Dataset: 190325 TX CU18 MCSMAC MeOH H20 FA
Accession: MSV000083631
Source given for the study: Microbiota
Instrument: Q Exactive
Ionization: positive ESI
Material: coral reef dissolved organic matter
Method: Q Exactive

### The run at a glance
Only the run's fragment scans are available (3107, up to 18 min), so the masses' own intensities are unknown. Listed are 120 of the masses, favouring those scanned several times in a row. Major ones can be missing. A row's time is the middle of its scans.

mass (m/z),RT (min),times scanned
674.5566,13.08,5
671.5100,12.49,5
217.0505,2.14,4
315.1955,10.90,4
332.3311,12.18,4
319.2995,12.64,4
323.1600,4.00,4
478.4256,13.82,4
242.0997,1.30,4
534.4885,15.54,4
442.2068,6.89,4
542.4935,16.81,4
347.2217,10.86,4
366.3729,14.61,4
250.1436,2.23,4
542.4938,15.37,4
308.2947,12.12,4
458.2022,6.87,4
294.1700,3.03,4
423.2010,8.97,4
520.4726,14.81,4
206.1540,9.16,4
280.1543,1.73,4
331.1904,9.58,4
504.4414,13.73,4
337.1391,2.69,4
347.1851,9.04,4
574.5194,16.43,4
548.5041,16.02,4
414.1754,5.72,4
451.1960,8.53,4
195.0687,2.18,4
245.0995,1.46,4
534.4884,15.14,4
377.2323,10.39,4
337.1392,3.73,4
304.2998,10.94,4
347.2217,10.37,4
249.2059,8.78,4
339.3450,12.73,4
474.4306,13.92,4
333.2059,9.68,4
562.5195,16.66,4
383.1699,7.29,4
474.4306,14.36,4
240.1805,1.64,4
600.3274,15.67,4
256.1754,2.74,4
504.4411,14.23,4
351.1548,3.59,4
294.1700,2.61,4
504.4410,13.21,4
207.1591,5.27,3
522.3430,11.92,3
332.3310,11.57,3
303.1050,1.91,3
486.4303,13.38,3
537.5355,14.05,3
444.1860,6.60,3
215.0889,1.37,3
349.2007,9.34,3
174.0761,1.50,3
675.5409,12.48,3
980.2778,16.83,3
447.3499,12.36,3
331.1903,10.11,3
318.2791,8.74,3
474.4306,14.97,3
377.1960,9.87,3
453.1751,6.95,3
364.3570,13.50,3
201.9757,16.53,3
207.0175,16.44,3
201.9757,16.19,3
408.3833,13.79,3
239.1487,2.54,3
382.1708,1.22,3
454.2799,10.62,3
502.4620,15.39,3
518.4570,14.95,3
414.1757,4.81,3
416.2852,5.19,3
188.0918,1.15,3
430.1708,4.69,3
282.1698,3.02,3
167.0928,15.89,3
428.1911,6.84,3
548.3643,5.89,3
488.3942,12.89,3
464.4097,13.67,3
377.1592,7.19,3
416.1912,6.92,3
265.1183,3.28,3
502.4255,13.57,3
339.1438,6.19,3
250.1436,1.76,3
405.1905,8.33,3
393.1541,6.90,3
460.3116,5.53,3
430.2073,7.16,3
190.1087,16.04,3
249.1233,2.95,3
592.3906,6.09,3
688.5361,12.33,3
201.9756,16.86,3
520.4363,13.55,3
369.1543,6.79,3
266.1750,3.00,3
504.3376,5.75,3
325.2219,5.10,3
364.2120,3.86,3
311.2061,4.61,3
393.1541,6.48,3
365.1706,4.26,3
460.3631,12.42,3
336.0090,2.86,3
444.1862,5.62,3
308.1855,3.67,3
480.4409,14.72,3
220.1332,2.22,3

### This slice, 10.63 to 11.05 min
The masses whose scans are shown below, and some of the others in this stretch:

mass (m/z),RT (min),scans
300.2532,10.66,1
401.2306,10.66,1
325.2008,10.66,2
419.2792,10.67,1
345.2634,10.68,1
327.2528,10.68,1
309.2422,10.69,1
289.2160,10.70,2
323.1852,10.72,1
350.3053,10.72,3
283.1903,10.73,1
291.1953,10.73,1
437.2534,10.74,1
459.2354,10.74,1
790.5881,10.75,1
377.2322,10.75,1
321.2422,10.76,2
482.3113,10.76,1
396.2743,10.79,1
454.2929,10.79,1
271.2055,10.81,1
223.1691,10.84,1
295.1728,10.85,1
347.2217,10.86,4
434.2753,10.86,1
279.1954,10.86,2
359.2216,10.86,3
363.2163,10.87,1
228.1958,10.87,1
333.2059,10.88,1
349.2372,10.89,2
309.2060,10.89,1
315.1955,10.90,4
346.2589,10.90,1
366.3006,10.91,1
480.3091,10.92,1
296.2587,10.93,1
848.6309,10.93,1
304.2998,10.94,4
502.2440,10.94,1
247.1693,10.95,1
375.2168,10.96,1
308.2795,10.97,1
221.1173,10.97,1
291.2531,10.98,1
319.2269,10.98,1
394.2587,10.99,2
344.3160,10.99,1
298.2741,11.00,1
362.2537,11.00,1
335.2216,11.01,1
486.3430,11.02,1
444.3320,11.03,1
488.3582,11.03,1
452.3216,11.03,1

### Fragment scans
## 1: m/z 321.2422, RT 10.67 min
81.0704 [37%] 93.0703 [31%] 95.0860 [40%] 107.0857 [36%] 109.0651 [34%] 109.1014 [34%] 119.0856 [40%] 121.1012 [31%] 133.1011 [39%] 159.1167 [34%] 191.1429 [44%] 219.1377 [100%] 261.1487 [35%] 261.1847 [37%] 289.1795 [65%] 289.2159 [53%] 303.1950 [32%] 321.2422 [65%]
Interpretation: The ion is C20H33O3+. Estimated probability 1.00.
Peak assignments:
  m/z 321.2422 C20H33O3+ (precursor)
  m/z 261.1847 C17H25O2+ (C3H8O lost)
  m/z 219.1377 C14H19O2+
  m/z 191.1429 C13H19O+
  m/z 159.1167 C12H15+
  m/z 133.1011 C10H13+
  m/z 121.1012 C9H13+
  m/z 119.0856 C9H11+
  m/z 109.1014 C8H13+
  m/z 109.0651 C7H9O+
  m/z 107.0857 C8H11+
  m/z 95.0860 C7H11+
  m/z 93.0703 C7H9+
  m/z 81.0704 C6H9+

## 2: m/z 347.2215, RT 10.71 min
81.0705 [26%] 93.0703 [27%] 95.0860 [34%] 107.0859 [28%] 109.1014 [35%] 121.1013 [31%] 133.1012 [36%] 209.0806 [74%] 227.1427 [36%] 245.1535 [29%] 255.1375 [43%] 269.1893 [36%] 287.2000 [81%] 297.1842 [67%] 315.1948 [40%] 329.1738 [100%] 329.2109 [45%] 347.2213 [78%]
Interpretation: The ion is C21H31O4+. Estimated probability 0.99.
Peak assignments:
  m/z 347.2213 C21H31O4+ (precursor)
  m/z 329.2109 C21H29O3+ (H2O lost)
  m/z 245.1535 C16H21O2+
  m/z 227.1427 C16H19O+
  m/z 209.0806 C11H13O4+
  m/z 133.1012 C10H13+
  m/z 121.1013 C9H13+
  m/z 109.1014 C8H13+
  m/z 107.0859 C8H11+
  m/z 95.0860 C7H11+
  m/z 93.0703 C7H9+
  m/z 81.0705 C6H9+

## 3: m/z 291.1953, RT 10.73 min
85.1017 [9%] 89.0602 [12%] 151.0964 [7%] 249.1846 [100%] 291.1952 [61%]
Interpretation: C18H27O3+; most likely C18H26O3 as [M+H]+. No structure assigned. Estimated probability 0.86.
Peak assignments:
  m/z 291.1952 C18H27O3+ (precursor)
  m/z 249.1846 C16H25O2+ (C2H2O lost)
  m/z 85.1017 C6H13+

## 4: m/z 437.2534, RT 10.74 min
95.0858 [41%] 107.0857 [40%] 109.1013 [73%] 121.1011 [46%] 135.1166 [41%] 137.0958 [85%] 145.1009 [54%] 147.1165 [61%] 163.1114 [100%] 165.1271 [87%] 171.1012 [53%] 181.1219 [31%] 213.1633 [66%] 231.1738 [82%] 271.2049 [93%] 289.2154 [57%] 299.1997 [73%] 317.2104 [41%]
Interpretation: C24H37O7+; most likely C24H36O7 as [M+H]+. No structure assigned. Estimated probability 0.71.
Peak assignments:
  m/z 181.1219 C11H17O2+
  m/z 171.1012 C9H15O3+
  m/z 165.1271 C11H17O+
  m/z 163.1114 C11H15O+
  m/z 147.1165 C11H15+
  m/z 145.1009 C11H13+
  m/z 137.0958 C9H13O+
  m/z 135.1166 C10H15+
  m/z 121.1011 C9H13+
  m/z 109.1013 C8H13+
  m/z 107.0857 C8H11+
  m/z 95.0858 C7H11+

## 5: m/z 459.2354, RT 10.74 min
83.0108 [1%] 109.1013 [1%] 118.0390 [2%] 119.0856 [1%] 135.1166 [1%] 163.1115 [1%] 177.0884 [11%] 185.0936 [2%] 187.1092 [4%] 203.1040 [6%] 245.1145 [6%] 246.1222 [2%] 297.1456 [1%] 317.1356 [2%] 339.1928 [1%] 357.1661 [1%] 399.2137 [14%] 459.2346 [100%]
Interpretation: Elutes with scan 4, and together they fit one molecule, C24H36O7, as [M+H]+ there and [M+Na]+ here. So this ion is probably C24H36NaO7+.
Peak assignments:
  m/z 459.2346 C24H36NaO7+ (precursor)
  m/z 339.1928 C20H28NaO3+
  m/z 246.1222 C13H19NaO3+•
  m/z 245.1145 C13H18NaO3+
  m/z 203.1040 C11H16NaO2+
  m/z 187.1092 C11H16NaO+
  m/z 185.0936 C11H14NaO+
  m/z 177.0884 C9H14NaO2+
  m/z 163.1115 C11H15O+
  m/z 135.1166 C10H15+
  m/z 119.0856 C9H11+
  m/z 109.1013 C8H13+
  m/z 83.0108 C2H4NaO2+

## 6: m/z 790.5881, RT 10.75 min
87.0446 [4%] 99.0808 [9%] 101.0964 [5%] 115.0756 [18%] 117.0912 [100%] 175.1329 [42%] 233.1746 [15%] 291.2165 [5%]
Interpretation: [M+NH4]+ of C39H80O14, probably CC(O)COC(C)COC(C)COC(C)COC(C)COC(C)COC(C)COC(C)COC(C)COC(C)COC(C)COC(C)COC(C)CO. Estimated probability 0.75. Likely class: Organooxygen compounds.
Possible structures for C39H80O14 [M+NH4]+ (probability):
  0.75 CC(O)COC(C)COC(C)COC(C)COC(C)COC(C)COC(C)COC(C)COC(C)COC(C)COC(C)COC(C)COC(C)CO
  0.25 other
Peak assignments:
  m/z 291.2165 C15H31O5+
  m/z 233.1746 C12H25O4+
  m/z 175.1329 C9H19O3+
  m/z 117.0912 C6H13O2+
  m/z 115.0756 C6H11O2+
  m/z 101.0964 C6H13O+
  m/z 99.0808 C6H11O+
  m/z 87.0446 C4H7O2+

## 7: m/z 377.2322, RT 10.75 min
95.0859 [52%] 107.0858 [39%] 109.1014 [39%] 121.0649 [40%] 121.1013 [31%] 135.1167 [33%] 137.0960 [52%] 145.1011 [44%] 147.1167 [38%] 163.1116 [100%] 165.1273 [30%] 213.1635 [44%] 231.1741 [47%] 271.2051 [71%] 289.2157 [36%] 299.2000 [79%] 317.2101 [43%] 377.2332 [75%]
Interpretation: C22H33O5+; most likely C22H32O5 as [M+H]+. No structure assigned. Estimated probability 0.83.
Peak assignments:
  m/z 377.2332 C22H33O5+ (precursor)
  m/z 231.1741 C16H23O+
  m/z 213.1635 C16H21+
  m/z 165.1273 C11H17O+
  m/z 163.1116 C11H15O+
  m/z 147.1167 C11H15+
  m/z 145.1011 C11H13+
  m/z 137.0960 C9H13O+
  m/z 135.1167 C10H15+
  m/z 121.1013 C9H13+
  m/z 121.0649 C8H9O+
  m/z 109.1014 C8H13+
  m/z 107.0858 C8H11+
  m/z 95.0859 C7H11+

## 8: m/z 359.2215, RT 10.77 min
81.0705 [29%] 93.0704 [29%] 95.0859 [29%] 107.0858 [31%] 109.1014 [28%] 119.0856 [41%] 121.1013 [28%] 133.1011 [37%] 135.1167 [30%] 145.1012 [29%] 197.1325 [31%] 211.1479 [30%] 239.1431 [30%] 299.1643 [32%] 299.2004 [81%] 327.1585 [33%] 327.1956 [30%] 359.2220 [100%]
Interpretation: The ion is C22H31O4+. Estimated probability 1.00.
Peak assignments:
  m/z 359.2220 C22H31O4+ (precursor)
  m/z 327.1956 C21H27O3+ (CH4O lost)
  m/z 299.2004 C20H27O2+ (C2H4O2 lost)
  m/z 299.1643 C19H23O3+ (C3H8O lost)
  m/z 239.1431 C17H19O+
  m/z 211.1479 C16H19+
  m/z 197.1325 C15H17+
  m/z 145.1012 C11H13+
  m/z 135.1167 C10H15+
  m/z 133.1011 C10H13+
  m/z 121.1013 C9H13+
  m/z 119.0856 C9H11+
  m/z 109.1014 C8H13+
  m/z 107.0858 C8H11+
  m/z 95.0859 C7H11+
  m/z 93.0704 C7H9+
  m/z 81.0705 C6H9+

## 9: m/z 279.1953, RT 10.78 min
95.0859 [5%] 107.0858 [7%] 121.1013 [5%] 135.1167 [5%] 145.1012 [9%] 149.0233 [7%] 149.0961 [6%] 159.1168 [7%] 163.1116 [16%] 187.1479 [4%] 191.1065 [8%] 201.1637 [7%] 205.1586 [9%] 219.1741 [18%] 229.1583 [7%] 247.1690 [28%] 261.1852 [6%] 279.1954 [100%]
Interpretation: The ion is C17H27O3+. Estimated probability 1.00.
Peak assignments:
  m/z 279.1954 C17H27O3+ (precursor)
  m/z 261.1852 C17H25O2+ (H2O lost)
  m/z 247.1690 C16H23O2+ (CH4O lost)
  m/z 229.1583 C16H21O+
  m/z 219.1741 C15H23O+ (C2H4O2 lost)
  m/z 205.1586 C14H21O+ (C3H6O2 lost)
  m/z 201.1637 C15H21+ (C2H6O3 lost)
  m/z 191.1065 C12H15O2+ (C5H12O lost)
  m/z 187.1479 C14H19+ (C3H8O3 lost)
  m/z 163.1116 C11H15O+
  m/z 159.1168 C12H15+
  m/z 149.0961 C10H13O+
  m/z 145.1012 C11H13+
  m/z 135.1167 C10H15+
  m/z 121.1013 C9H13+
  m/z 107.0858 C8H11+
  m/z 95.0859 C7H11+

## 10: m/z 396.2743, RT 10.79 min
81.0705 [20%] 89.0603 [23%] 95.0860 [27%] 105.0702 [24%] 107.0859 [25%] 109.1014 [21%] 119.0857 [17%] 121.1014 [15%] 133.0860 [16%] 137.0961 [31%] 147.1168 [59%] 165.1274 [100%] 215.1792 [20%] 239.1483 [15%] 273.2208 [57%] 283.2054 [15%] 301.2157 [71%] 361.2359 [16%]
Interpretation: C22H38NO5+; most likely C22H34O5 as [M+NH4]+. No structure assigned. Estimated probability 0.98.
Peak assignments:
  m/z 283.2054 C20H27O+
  m/z 215.1792 C16H23+
  m/z 165.1274 C11H17O+
  m/z 147.1168 C11H15+
  m/z 137.0961 C9H13O+
  m/z 121.1014 C9H13+
  m/z 119.0857 C9H11+
  m/z 109.1014 C8H13+
  m/z 107.0859 C8H11+
  m/z 105.0702 C8H9+
  m/z 95.0860 C7H11+
  m/z 81.0705 C6H9+

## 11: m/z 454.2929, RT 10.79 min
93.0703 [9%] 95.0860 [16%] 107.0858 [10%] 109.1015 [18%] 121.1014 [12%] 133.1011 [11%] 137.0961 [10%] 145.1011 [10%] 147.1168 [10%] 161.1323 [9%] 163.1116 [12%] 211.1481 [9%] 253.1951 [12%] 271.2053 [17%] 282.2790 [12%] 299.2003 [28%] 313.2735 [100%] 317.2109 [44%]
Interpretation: Level 3: LPE 16:0 | C21H44NO7P | [M+H]+.
Peak assignments:
  m/z 317.2109 C20H29O3+
  m/z 313.2735 C19H37O3+
  m/z 282.2790 C18H36NO+
  m/z 271.2053 C19H27O+
  m/z 211.1481 C16H19+
  m/z 163.1116 C11H15O+
  m/z 161.1323 C12H17+
  m/z 147.1168 C11H15+
  m/z 145.1011 C11H13+
  m/z 137.0961 C9H13O+
  m/z 133.1011 C10H13+
  m/z 121.1014 C9H13+
  m/z 109.1015 C8H13+
  m/z 107.0858 C8H11+
  m/z 95.0860 C7H11+
  m/z 93.0703 C7H9+

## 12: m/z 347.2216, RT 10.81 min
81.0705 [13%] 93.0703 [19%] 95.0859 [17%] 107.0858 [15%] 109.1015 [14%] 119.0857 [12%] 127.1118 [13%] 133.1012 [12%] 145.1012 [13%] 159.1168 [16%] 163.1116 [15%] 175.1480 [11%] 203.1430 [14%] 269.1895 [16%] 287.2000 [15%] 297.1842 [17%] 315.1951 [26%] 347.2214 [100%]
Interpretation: The ion is C21H31O4+. Estimated probability 1.00.
Peak assignments:
  m/z 347.2214 C21H31O4+ (precursor)
  m/z 203.1430 C14H19O+
  m/z 175.1480 C13H19+
  m/z 163.1116 C11H15O+
  m/z 159.1168 C12H15+
  m/z 145.1012 C11H13+
  m/z 133.1012 C10H13+
  m/z 127.1118 C8H15O+
  m/z 119.0857 C9H11+
  m/z 109.1015 C8H13+
  m/z 107.0858 C8H11+
  m/z 95.0859 C7H11+
  m/z 93.0703 C7H9+
  m/z 81.0705 C6H9+

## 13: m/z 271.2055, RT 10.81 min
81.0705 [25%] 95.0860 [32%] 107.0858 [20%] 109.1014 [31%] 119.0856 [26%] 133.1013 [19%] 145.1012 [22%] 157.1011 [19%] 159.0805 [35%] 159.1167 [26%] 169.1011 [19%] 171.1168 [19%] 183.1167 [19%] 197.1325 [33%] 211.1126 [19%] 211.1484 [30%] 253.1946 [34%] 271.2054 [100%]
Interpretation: The ion is C19H27O+. Estimated probability 1.00. Likely class: Steroids and steroid derivatives.
Peak assignments:
  m/z 271.2054 C19H27O+ (precursor)
  m/z 211.1484 C16H19+ (C3H8O lost)
  m/z 197.1325 C15H17+ (C4H10O lost)
  m/z 183.1167 C14H15+ (C5H12O lost)
  m/z 171.1168 C13H15+
  m/z 169.1011 C13H13+
  m/z 159.1167 C12H15+
  m/z 159.0805 C11H11O+
  m/z 157.1011 C12H13+
  m/z 145.1012 C11H13+
  m/z 133.1013 C10H13+
  m/z 119.0856 C9H11+
  m/z 109.1014 C8H13+
  m/z 107.0858 C8H11+
  m/z 95.0860 C7H11+
  m/z 81.0705 C6H9+

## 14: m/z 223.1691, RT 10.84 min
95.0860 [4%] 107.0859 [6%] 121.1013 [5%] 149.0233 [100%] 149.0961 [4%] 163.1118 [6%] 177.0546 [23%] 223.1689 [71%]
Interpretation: The ion is C14H23O2+. Much of the strong signal is not assigned to this ion.

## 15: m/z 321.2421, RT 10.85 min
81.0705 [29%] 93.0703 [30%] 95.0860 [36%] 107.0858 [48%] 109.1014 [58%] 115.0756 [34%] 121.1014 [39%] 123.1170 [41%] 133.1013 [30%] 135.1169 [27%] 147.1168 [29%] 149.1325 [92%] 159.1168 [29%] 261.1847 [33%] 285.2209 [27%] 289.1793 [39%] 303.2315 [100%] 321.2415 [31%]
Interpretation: C20H33O3+; most likely C20H32O3 as [M+H]+. No structure assigned. Estimated probability 0.82. Likely class: Prenol lipids.
Peak assignments:
  m/z 321.2415 C20H33O3+ (precursor)
  m/z 261.1847 C17H25O2+ (C3H8O lost)
  m/z 159.1168 C12H15+
  m/z 149.1325 C11H17+
  m/z 147.1168 C11H15+
  m/z 135.1169 C10H15+
  m/z 133.1013 C10H13+
  m/z 123.1170 C9H15+
  m/z 121.1014 C9H13+
  m/z 115.0756 C6H11O2+
  m/z 109.1014 C8H13+
  m/z 107.0858 C8H11+
  m/z 95.0860 C7H11+
  m/z 93.0703 C7H9+
  m/z 81.0705 C6H9+

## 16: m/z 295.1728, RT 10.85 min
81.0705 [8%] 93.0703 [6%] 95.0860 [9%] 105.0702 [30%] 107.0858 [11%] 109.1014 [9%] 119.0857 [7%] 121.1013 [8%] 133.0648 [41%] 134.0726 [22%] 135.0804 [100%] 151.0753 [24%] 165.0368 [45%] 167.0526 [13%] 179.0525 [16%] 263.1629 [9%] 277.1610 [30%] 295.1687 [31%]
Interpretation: The ion is C17H27O2S+. Estimated probability 0.91.
Peak assignments:
  m/z 179.0525 C10H11OS+
  m/z 167.0526 C9H11OS+
  m/z 165.0368 C9H9OS+
  m/z 151.0753 C9H11O2+
  m/z 135.0804 C9H11O+
  m/z 134.0726 C9H10O+•
  m/z 133.0648 C9H9O+
  m/z 121.1013 C9H13+
  m/z 119.0857 C9H11+
  m/z 109.1014 C8H13+
  m/z 107.0858 C8H11+
  m/z 105.0702 C8H9+
  m/z 95.0860 C7H11+
  m/z 93.0703 C7H9+
  m/z 81.0705 C6H9+

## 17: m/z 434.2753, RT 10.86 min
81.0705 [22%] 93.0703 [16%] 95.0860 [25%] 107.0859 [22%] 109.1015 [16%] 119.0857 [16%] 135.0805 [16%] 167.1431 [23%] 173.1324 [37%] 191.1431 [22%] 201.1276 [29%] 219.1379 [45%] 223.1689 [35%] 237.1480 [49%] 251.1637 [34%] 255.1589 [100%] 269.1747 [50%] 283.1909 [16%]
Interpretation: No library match. No formula scored well. Low-mass fragments fit 173.1324 C13H17+, 167.1431 C11H19O+, 135.0805 C9H11O+, 119.0857 C9H11+, 109.1015 C8H13+, 107.0859 C8H11+, 95.0860 C7H11+, 93.0703 C7H9+, 81.0705 C6H9+.

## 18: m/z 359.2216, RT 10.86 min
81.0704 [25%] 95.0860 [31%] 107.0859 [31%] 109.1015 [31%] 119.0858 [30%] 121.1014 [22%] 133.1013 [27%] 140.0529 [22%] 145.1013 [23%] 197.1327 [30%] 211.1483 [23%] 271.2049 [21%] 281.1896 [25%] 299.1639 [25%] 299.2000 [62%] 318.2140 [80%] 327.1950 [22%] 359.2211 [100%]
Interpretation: The ion is C22H31O4+. Estimated probability 1.00.
Peak assignments:
  m/z 359.2211 C22H31O4+ (precursor)
  m/z 299.1639 C19H23O3+ (C3H8O lost)
  m/z 211.1483 C16H19+
  m/z 197.1327 C15H17+
  m/z 145.1013 C11H13+
  m/z 133.1013 C10H13+
  m/z 121.1014 C9H13+
  m/z 119.0858 C9H11+
  m/z 109.1015 C8H13+
  m/z 107.0859 C8H11+
  m/z 95.0860 C7H11+
  m/z 81.0704 C6H9+

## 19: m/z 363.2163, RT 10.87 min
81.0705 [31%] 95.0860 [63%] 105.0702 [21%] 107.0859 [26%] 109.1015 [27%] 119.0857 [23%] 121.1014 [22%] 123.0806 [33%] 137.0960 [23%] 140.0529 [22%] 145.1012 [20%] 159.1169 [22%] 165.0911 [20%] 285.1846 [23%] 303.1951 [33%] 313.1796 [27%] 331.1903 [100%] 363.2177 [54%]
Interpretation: The ion is C21H31O5+. Estimated probability 1.00.
Peak assignments:
  m/z 363.2177 C21H31O5+ (precursor)
  m/z 331.1903 C20H27O4+ (CH4O lost)
  m/z 313.1796 C20H25O3+
  m/z 165.0911 C10H13O2+
  m/z 159.1169 C12H15+
  m/z 145.1012 C11H13+
  m/z 137.0960 C9H13O+
  m/z 123.0806 C8H11O+
  m/z 121.1014 C9H13+
  m/z 119.0857 C9H11+
  m/z 109.1015 C8H13+
  m/z 107.0859 C8H11+
  m/z 105.0702 C8H9+
  m/z 95.0860 C7H11+
  m/z 81.0705 C6H9+

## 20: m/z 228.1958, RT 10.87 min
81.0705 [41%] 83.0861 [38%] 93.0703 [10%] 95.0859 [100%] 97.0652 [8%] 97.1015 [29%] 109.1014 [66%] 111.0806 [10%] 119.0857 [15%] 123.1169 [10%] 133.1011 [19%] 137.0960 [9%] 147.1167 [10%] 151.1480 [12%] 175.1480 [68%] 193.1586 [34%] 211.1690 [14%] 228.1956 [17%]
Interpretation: The ion is C13H26NO2+. Estimated probability 1.00. Likely class: Fatty Acyls.
Peak assignments:
  m/z 228.1956 C13H26NO2+ (precursor)
  m/z 211.1690 C13H23O2+ (NH3 lost)
  m/z 193.1586 C13H21O+ (H2O + NH3 lost)
  m/z 175.1480 C13H19+ (2 H2O + NH3 lost)
  m/z 151.1480 C11H19+ (C2H7NO2 lost)
  m/z 147.1167 C11H15+
  m/z 133.1011 C10H13+
  m/z 123.1169 C9H15+
  m/z 119.0857 C9H11+
  m/z 111.0806 C7H11O+
  m/z 109.1014 C8H13+
  m/z 97.1015 C7H13+
  m/z 97.0652 C6H9O+
  m/z 95.0859 C7H11+
  m/z 93.0703 C7H9+
  m/z 83.0861 C6H11+
  m/z 81.0705 C6H9+

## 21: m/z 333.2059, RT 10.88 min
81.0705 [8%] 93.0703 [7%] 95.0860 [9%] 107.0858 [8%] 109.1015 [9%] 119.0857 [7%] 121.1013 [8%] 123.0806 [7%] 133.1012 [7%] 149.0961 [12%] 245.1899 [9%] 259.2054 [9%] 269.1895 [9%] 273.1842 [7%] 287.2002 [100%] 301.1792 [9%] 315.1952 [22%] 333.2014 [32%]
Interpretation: C20H29O4+; most likely C20H28O4 as [M+H]+. No structure assigned.

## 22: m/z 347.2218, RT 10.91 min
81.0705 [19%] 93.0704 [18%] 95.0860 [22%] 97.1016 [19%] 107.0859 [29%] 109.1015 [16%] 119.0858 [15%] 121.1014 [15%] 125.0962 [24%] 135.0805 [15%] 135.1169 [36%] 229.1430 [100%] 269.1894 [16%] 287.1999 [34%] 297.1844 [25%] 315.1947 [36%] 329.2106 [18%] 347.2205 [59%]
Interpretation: The ion is C21H31O4+. Estimated probability 0.99.
Peak assignments:
  m/z 347.2205 C21H31O4+ (precursor)
  m/z 229.1430 C12H21O4+
  m/z 135.1169 C10H15+
  m/z 135.0805 C9H11O+
  m/z 125.0962 C8H13O+
  m/z 121.1014 C9H13+
  m/z 119.0858 C9H11+
  m/z 109.1015 C8H13+
  m/z 107.0859 C8H11+
  m/z 97.1016 C7H13+
  m/z 95.0860 C7H11+
  m/z 93.0704 C7H9+
  m/z 81.0705 C6H9+

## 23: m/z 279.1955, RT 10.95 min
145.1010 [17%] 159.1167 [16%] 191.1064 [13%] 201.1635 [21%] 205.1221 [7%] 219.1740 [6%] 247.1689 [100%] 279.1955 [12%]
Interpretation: The ion is C17H27O3+. Estimated probability 1.00.
Peak assignments:
  m/z 279.1955 C17H27O3+ (precursor)
  m/z 247.1689 C16H23O2+ (CH4O lost)
  m/z 219.1740 C15H23O+ (C2H4O2 lost)
  m/z 205.1221 C13H17O2+ (C4H10O lost)
  m/z 201.1635 C15H21+ (C2H6O3 lost)
  m/z 191.1064 C12H15O2+ (C5H12O lost)
  m/z 159.1167 C12H15+
  m/z 145.1010 C11H13+

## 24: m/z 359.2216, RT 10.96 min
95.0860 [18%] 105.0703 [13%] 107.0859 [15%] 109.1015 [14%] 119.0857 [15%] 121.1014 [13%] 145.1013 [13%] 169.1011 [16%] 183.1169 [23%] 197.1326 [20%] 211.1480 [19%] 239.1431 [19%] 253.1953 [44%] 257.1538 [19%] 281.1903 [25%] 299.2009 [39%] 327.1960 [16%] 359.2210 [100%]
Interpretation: The ion is C22H31O4+. Estimated probability 1.00.
Peak assignments:
  m/z 359.2210 C22H31O4+ (precursor)
  m/z 327.1960 C21H27O3+ (CH4O lost)
  m/z 299.2009 C20H27O2+ (C2H4O2 lost)
  m/z 281.1903 C20H25O+ (C2H6O3 lost)
  m/z 257.1538 C17H21O2+
  m/z 253.1953 C19H25+
  m/z 239.1431 C17H19O+
  m/z 211.1480 C16H19+
  m/z 197.1326 C15H17+
  m/z 183.1169 C14H15+
  m/z 169.1011 C13H13+
  m/z 145.1013 C11H13+
  m/z 121.1014 C9H13+
  m/z 119.0857 C9H11+
  m/z 109.1015 C8H13+
  m/z 107.0859 C8H11+
  m/z 105.0703 C8H9+
  m/z 95.0860 C7H11+

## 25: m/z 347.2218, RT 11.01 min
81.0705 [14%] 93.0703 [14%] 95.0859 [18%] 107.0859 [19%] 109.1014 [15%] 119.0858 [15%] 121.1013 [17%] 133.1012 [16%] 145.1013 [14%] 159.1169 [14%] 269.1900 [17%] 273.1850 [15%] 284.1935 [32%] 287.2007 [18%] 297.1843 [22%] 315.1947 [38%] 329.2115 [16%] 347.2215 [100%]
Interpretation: The ion is C21H31O4+. Estimated probability 0.99.
Peak assignments:
  m/z 347.2215 C21H31O4+ (precursor)
  m/z 329.2115 C21H29O3+ (H2O lost)
  m/z 287.2007 C19H27O2+ (C2H4O2 lost)
  m/z 273.1850 C18H25O2+ (C3H6O2 lost)
  m/z 269.1900 C19H25O+ (C2H6O3 lost)
  m/z 159.1169 C12H15+
  m/z 145.1013 C11H13+
  m/z 133.1012 C10H13+
  m/z 121.1013 C9H13+
  m/z 119.0858 C9H11+
  m/z 109.1014 C8H13+
  m/z 107.0859 C8H11+
  m/z 95.0859 C7H11+
  m/z 93.0703 C7H9+
  m/z 81.0705 C6H9+

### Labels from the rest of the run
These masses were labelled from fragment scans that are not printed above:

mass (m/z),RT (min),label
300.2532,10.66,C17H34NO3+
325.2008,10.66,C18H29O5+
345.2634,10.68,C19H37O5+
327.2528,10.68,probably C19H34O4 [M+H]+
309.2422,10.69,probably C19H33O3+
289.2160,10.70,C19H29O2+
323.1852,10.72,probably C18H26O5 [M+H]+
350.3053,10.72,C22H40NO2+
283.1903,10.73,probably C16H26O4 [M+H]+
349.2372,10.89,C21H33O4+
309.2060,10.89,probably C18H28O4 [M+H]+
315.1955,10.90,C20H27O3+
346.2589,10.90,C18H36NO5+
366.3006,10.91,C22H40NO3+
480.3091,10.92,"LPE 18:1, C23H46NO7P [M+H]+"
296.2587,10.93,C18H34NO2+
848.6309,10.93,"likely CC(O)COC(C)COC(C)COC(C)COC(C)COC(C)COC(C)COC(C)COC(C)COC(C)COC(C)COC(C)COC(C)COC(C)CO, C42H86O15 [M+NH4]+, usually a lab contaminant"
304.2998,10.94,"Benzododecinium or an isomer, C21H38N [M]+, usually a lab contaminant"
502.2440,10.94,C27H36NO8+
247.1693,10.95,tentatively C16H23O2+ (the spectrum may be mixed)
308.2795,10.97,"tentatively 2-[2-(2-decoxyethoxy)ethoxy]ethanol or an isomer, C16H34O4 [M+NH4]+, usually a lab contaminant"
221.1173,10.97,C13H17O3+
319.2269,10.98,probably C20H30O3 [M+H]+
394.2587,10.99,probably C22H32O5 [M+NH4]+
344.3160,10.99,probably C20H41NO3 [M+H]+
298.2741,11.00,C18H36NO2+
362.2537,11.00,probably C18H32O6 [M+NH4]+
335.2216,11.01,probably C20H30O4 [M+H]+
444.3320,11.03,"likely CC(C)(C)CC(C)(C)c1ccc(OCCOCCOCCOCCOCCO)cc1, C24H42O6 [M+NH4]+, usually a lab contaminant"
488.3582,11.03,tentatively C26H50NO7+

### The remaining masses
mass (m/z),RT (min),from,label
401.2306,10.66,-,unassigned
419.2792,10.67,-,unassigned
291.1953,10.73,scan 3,probably C18H26O3 [M+H]+
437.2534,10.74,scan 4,probably C24H36O7 [M+H]+
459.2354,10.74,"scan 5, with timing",probably [M+Na]+ of the molecule that gives 437.2534 (C24H36O7)
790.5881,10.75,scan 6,"likely CC(O)COC(C)COC(C)COC(C)COC(C)COC(C)COC(C)COC(C)COC(C)COC(C)COC(C)COC(C)COC(C)CO, C39H80O14 [M+NH4]+, usually a lab contaminant"
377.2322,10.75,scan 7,probably C22H32O5 [M+H]+
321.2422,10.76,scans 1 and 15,probably C20H32O3 [M+H]+
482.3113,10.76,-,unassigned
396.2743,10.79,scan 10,probably C22H34O5 [M+NH4]+
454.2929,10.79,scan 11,"LPE 16:0, C21H44NO7P [M+H]+"
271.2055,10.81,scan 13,C19H27O+
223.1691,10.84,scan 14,probably C14H23O2+ (the spectrum may be mixed)
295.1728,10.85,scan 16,C17H27O2S+
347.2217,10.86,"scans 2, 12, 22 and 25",C21H31O4+
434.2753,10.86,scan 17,unassigned
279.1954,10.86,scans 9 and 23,C17H27O3+
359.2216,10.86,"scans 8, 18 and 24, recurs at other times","C22H31O4+ (perhaps background, or a peak's tail)"
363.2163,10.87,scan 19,C21H31O5+
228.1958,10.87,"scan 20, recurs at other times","C13H26NO2+ (perhaps background, or a peak's tail)"
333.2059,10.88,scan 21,probably C20H28O4 [M+H]+
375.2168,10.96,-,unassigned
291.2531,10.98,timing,"probably [M+H]+ of the molecule that gives 308.2795 (tentatively 2-[2-(2-decoxyethoxy)ethoxy]ethanol or an isomer), usually a lab contaminant"
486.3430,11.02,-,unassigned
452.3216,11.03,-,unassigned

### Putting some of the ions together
- At 10.74 min, 2 masses probably come from one molecule, C24H36O7: 437.2534 [M+H]+ and 459.2354 [M+Na]+.
- At 10.97 min, 2 masses probably come from one molecule, tentatively 2-[2-(2-decoxyethoxy)ethoxy]ethanol or an isomer (C16H34O4), usually a lab contaminant: 308.2795 [M+NH4]+ and 291.2531 [M+H]+.